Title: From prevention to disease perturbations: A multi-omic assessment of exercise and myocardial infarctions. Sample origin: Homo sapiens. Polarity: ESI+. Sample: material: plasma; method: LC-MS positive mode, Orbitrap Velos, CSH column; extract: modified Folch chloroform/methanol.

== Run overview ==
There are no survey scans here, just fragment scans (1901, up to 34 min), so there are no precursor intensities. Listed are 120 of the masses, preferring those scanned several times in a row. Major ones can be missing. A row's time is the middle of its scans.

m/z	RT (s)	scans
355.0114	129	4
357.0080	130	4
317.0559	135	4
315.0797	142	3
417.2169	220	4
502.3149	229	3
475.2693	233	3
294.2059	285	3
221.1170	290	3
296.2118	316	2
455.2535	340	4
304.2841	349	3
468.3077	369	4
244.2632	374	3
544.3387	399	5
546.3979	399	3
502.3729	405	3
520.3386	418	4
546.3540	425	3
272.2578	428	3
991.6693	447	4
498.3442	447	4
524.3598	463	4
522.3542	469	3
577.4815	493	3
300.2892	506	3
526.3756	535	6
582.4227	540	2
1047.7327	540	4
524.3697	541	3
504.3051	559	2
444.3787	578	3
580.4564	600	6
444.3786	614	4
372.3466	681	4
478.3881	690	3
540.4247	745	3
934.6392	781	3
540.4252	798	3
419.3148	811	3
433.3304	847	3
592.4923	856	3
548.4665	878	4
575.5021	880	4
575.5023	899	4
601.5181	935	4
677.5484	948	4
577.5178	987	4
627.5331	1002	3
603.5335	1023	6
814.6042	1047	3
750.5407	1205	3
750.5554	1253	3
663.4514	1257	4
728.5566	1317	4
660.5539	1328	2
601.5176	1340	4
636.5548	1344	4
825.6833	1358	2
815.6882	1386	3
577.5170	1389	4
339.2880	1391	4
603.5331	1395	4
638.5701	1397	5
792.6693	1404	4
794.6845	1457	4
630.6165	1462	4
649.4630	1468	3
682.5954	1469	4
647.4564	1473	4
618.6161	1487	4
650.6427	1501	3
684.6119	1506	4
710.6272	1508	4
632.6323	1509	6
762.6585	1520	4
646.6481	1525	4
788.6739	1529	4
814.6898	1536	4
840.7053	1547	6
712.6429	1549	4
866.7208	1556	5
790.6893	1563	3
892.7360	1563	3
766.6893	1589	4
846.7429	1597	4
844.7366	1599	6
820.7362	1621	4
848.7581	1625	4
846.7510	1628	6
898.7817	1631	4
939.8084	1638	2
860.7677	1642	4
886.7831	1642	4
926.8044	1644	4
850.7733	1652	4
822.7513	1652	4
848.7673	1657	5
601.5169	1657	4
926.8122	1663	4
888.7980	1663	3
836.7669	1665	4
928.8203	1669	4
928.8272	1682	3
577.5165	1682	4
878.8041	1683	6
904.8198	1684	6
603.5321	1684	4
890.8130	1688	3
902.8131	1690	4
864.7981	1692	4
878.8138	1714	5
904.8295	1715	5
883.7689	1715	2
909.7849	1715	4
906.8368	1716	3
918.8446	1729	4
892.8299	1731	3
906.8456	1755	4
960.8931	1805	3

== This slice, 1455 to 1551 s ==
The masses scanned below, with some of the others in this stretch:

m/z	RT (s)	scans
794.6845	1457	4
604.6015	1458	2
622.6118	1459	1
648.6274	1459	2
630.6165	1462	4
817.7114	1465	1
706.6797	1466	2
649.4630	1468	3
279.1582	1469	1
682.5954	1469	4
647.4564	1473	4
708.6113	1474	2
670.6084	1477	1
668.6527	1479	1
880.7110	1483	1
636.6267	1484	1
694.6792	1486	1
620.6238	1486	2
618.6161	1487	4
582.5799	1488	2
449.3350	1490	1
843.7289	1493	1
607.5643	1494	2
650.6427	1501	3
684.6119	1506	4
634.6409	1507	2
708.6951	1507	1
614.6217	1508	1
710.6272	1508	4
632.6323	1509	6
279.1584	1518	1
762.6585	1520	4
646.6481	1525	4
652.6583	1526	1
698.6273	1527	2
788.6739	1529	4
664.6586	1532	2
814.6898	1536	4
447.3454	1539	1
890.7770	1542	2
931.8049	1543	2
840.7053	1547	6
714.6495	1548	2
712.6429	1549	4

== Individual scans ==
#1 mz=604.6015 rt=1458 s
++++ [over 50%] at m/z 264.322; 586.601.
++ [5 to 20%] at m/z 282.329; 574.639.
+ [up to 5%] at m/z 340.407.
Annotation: Ion formula probably C40H78NO2+. A better scan would help confirm this. Much of the strong signal is not assigned to this ion.

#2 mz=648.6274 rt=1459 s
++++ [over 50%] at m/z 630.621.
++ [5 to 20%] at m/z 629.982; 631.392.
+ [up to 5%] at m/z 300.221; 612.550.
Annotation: Ion formula probably C42H82NO3+.

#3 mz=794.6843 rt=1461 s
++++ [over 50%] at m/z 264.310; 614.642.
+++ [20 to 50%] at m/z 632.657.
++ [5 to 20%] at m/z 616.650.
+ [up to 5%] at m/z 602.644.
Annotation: Ion formula C48H92NO7+; adduct and structure open. A better scan would help confirm this.

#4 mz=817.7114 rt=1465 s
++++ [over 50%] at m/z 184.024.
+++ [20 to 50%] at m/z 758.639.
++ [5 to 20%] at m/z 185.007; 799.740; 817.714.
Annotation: Ion formula probably C47H98N2O6P+. A better scan would help confirm this.

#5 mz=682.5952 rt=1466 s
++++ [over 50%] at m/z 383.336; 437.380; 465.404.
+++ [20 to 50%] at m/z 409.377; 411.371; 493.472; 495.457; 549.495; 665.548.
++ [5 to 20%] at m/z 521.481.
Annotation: Ion formula C41H80NO6+; adduct and structure open. A better scan would help confirm this.

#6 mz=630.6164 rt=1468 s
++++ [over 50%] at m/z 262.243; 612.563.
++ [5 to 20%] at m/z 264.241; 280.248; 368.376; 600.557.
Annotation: Ion formula C42H80NO2+; adduct and structure open. A better scan would help confirm this. Much of the strong signal is not assigned to this ion.

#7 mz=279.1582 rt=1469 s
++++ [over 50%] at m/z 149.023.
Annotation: Ion C16H23O4+, likely [M+H]+ of C16H22O4; structure open. A better scan would help confirm this.
Candidates for C16H22O4 [M+H]+, with the chance of each: Dibutyl phthalate, CCCCOC(=O)c1ccccc1C(=O)OCCCC, p=0.25; Diisobutyl phthalate, CC(C)COC(=O)c1ccccc1C(=O)OCC(C)C, p=0.07; Octyl hydrogen phthalate, CCCCCCCCOC(=O)c1ccccc1C(=O)O, p=0.05; not listed, p=0.63
Peaks: m/z 149.023 C8H5O3+

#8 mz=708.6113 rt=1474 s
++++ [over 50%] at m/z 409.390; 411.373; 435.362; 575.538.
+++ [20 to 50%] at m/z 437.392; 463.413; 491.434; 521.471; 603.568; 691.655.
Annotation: Ion formula C43H82NO6+; adduct and structure open. A better scan would help confirm this.

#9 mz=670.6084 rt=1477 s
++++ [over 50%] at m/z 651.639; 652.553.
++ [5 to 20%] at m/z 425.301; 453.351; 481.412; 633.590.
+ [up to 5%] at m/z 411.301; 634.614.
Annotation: Ion formula probably C42H81NNaO3+. This ion alone may not settle the call. Much of the strong signal is not assigned to this ion.

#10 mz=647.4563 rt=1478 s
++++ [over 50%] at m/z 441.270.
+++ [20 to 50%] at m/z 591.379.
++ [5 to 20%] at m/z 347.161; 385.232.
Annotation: Ion formula C42H64O3P+; adduct and structure open. A better scan would help confirm this.

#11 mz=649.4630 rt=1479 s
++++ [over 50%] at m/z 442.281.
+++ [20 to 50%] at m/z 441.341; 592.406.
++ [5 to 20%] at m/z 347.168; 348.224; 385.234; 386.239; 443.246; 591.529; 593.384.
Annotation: Ion formula probably C42H64O3P+. The selected precursor is its M+2 isotope peak.

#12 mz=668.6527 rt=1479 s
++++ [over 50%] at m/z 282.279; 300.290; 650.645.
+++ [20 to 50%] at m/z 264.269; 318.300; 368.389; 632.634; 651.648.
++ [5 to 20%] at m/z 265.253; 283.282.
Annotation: Likely the lipid Cer 42:0;O3 (C42H85NO4, [M+H]+).
Peaks: m/z 650.645 C42H84NO3+ (H2O lost); m/z 632.634 C42H82NO2+ (2 H2O lost); m/z 368.389 C24H50NO+; m/z 318.300 C18H40NO3+; m/z 300.290 C18H38NO2+; m/z 282.279 C18H36NO+; m/z 265.253 C18H33O+; m/z 264.269 C18H34N+

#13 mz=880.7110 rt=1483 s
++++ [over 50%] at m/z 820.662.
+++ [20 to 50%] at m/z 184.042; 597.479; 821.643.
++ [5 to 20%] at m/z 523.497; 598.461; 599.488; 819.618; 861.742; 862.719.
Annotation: Ion formula probably C52H99NO7P+. A better scan would help confirm this.

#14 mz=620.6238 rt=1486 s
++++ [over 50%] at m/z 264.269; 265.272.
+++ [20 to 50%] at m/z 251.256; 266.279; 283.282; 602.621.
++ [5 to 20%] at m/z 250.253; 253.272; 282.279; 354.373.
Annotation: Ion formula probably C41H80NO2+. The selected precursor is its M+2 isotope peak.

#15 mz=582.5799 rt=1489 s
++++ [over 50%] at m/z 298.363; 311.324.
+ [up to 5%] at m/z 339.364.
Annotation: Ion formula probably C37H76NO3+. A better scan would help confirm this.

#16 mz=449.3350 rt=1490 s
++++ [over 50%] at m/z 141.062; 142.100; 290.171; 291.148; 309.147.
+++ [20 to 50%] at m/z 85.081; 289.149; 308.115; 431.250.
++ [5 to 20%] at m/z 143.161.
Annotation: Ion formula probably C26H45N2O4+. A better scan would help confirm this. Much of the strong signal is not assigned to this ion.

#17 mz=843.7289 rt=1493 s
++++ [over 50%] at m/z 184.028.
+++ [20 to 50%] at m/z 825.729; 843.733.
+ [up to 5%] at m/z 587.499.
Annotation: Lipid SM 44:1;O2 (C49H99N2O6P, [M+H]+); chains and positions are not fixed. A better scan would help confirm this.

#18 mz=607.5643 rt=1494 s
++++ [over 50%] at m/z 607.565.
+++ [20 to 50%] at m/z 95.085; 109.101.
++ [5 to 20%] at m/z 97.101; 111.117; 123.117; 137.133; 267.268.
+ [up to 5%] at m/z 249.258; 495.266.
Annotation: Ion formula C39H75O4+; adduct and structure open.
Peaks: m/z 607.565 precursor; m/z 267.268 C18H35O+; m/z 249.258 C18H33+; m/z 137.133 C10H17+; m/z 123.117 C9H15+; m/z 111.117 C8H15+; m/z 109.101 C8H13+; m/z 97.101 C7H13+; m/z 95.085 C7H11+

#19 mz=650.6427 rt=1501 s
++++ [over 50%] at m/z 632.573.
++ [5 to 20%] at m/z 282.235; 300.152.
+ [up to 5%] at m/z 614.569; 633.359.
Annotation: Ion formula C42H84NO3+; adduct and structure open. A better scan would help confirm this. Much of the strong signal is not assigned to this ion.

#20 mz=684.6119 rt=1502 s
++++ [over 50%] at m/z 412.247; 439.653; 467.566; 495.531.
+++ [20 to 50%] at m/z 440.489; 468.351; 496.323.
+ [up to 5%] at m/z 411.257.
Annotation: Ion formula probably C41H82NO6+. Much of the strong signal is not assigned to this ion.

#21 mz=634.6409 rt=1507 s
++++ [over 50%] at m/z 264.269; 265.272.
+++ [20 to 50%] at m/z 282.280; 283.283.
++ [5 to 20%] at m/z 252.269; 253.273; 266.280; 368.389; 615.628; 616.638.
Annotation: Ion formula probably C42H82NO2+. The selected precursor is its M+2 isotope peak.

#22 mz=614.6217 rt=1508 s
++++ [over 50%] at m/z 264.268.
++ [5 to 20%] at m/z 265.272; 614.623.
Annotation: Ion C42H80NO+, likely [M+H-2H2O]+ of C42H83NO3; structure open.
Peaks: m/z 614.623 precursor; m/z 264.268 C18H34N+

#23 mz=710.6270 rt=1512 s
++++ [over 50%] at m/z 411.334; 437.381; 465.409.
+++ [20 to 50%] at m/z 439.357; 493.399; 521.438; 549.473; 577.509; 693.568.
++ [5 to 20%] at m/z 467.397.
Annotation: Ion formula probably C43H84NO6+. A better scan would help confirm this.

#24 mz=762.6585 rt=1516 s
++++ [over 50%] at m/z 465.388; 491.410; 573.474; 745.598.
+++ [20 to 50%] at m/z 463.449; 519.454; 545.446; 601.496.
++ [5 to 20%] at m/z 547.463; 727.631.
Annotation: Ion formula C47H88NO6+; adduct and structure open.

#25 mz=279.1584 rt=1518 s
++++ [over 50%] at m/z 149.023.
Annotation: Ion C16H23O4+, likely [M+H]+ of C16H22O4; structure open.
Candidates for C16H22O4 [M+H]+, with the chance of each: Dibutyl phthalate, CCCCOC(=O)c1ccccc1C(=O)OCCCC, p=0.27; Diisobutyl phthalate, CC(C)COC(=O)c1ccccc1C(=O)OCC(C)C, p=0.06; Octyl hydrogen phthalate, CCCCCCCCOC(=O)c1ccccc1C(=O)O, p=0.04; not listed, p=0.63
Peaks: m/z 149.023 C8H5O3+

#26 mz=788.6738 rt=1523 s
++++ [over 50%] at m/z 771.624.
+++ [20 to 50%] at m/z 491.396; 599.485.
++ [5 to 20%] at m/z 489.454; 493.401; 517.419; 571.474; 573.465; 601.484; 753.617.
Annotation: Ion formula C49H90NO6+; adduct and structure open. A better scan would help confirm this. Much of the strong signal is not assigned to this ion.

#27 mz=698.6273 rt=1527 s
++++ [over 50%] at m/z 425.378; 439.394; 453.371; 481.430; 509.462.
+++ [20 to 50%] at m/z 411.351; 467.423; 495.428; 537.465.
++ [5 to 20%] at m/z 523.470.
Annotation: Ion formula probably C42H84NO6+. Much of the strong signal is not assigned to this ion.

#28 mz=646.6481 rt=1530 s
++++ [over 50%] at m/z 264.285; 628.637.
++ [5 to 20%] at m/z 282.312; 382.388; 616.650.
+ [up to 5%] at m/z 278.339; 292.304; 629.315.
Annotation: A weak lead: Cer 43:1;O2, C43H85NO3, [M+H-H2O]+. A better scan would help confirm this.
Peaks: m/z 628.637 C43H82NO+ (H2O lost)

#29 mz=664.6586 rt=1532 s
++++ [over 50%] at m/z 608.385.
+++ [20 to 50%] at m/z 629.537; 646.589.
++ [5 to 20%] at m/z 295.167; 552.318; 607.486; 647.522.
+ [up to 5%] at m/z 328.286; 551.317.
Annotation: Ion formula probably C43H86NO3+. A better scan would help confirm this. Much of the strong signal is not assigned to this ion.

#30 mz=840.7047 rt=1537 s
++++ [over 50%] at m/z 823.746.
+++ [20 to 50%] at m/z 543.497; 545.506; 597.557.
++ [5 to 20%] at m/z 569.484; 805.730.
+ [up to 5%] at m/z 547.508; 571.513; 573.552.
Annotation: Ion formula C53H94NO6+; adduct and structure open. A better scan would help confirm this. Much of the strong signal is not assigned to this ion.

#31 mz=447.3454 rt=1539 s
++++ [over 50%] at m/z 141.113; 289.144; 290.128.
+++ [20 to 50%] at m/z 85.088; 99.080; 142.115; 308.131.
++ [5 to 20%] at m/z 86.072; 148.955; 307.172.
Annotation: Ion formula probably C28H47O4+. Much of the strong signal is not assigned to this ion.

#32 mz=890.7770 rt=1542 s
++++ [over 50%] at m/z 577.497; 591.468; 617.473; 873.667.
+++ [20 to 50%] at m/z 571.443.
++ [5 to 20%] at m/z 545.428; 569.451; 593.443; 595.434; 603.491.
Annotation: Ion formula probably C55H104NO7+. A better scan would help confirm this. Much of the strong signal is not assigned to this ion.

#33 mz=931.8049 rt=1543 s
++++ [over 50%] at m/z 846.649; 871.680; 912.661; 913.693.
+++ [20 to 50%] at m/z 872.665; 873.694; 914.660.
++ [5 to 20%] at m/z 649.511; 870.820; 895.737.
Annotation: Ion formula probably C57H107N2O7+. This ion alone may not settle the call.

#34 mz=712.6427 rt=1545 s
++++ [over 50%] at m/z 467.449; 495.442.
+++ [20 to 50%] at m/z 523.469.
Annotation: Ion formula C43H86NO6+; adduct and structure open.

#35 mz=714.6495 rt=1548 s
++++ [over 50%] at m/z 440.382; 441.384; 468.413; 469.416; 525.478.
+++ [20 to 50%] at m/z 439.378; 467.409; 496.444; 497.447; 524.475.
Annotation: Ion formula probably C43H86NO6+. The selected precursor is its M+2 isotope peak.

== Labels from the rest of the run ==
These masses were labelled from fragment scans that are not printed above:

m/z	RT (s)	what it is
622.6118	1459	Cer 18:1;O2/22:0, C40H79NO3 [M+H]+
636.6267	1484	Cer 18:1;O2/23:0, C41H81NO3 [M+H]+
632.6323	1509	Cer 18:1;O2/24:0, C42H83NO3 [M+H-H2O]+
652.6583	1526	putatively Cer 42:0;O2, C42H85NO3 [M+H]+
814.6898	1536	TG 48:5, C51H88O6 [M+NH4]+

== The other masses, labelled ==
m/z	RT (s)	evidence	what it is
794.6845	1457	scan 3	probably C48H92NO7+
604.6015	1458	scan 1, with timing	probably [M+H-H2O]+ of the molecule that gives 622.6118 (Cer 18:1;O2/22:0)
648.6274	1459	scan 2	tentatively C42H82NO3+
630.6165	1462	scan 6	probably C42H80NO2+ (the spectrum may be mixed)
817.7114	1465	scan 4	tentatively C47H98N2O6P+
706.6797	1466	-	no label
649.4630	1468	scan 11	perhaps an isotope peak of C42H64O3P+
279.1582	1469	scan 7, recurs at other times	probably C16H22O4 [M+H]+ (perhaps background, or a peak's tail)
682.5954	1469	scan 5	probably C41H80NO6+
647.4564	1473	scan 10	probably C42H64O3P+
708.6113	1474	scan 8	probably C43H82NO6+
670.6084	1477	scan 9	tentatively C42H81NNaO3+ (the spectrum may be mixed)
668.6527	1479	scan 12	likely Cer 42:0;O3, C42H85NO4 [M+H]+
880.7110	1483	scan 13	tentatively C52H99NO7P+
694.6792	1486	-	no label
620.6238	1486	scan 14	perhaps an isotope peak of C41H80NO2+
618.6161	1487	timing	probably [M+H-H2O]+ of the molecule that gives 636.6267 (Cer 18:1;O2/23:0)
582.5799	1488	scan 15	tentatively C37H76NO3+
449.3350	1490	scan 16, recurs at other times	tentatively C26H45N2O4+ (the spectrum may be mixed) (perhaps background, or a peak's tail)
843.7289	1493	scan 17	likely SM 44:1;O2, C49H99N2O6P [M+H]+
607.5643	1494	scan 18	C39H75O4+
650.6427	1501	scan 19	probably C42H84NO3+ (the spectrum may be mixed)
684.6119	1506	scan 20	tentatively C41H82NO6+ (the spectrum may be mixed)
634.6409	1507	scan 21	perhaps an isotope peak of C42H82NO2+
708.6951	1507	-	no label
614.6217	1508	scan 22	probably C42H83NO3 [M+H-2H2O]+
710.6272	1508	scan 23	tentatively C43H84NO6+
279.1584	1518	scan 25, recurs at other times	probably C16H22O4 [M+H]+ (perhaps background, or a peak's tail)
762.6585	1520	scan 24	probably C47H88NO6+
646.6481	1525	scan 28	tentatively Cer 43:1;O2, C43H85NO3 [M+H-H2O]+
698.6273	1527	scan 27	tentatively C42H84NO6+ (the spectrum may be mixed)
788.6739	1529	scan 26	probably C49H90NO6+ (the spectrum may be mixed)
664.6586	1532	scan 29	tentatively C43H86NO3+ (the spectrum may be mixed)
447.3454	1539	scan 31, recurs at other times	tentatively C28H47O4+ (the spectrum may be mixed) (perhaps background, or a peak's tail)
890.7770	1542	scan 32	tentatively C55H104NO7+ (the spectrum may be mixed)
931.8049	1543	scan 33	tentatively C57H107N2O7+
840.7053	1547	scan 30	probably C53H94NO6+ (the spectrum may be mixed)
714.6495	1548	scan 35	perhaps an isotope peak of C43H86NO6+
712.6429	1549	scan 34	probably C43H86NO6+

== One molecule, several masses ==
- At 1459 s, 2 masses probably come from one molecule, Cer 18:1;O2/22:0 (C40H79NO3): 622.6118 [M+H]+ and 604.6015 [M+H-H2O]+.
- At 1484 s, 2 masses probably come from one molecule, Cer 18:1;O2/23:0 (C41H81NO3): 636.6267 [M+H]+ and 618.6161 [M+H-H2O]+.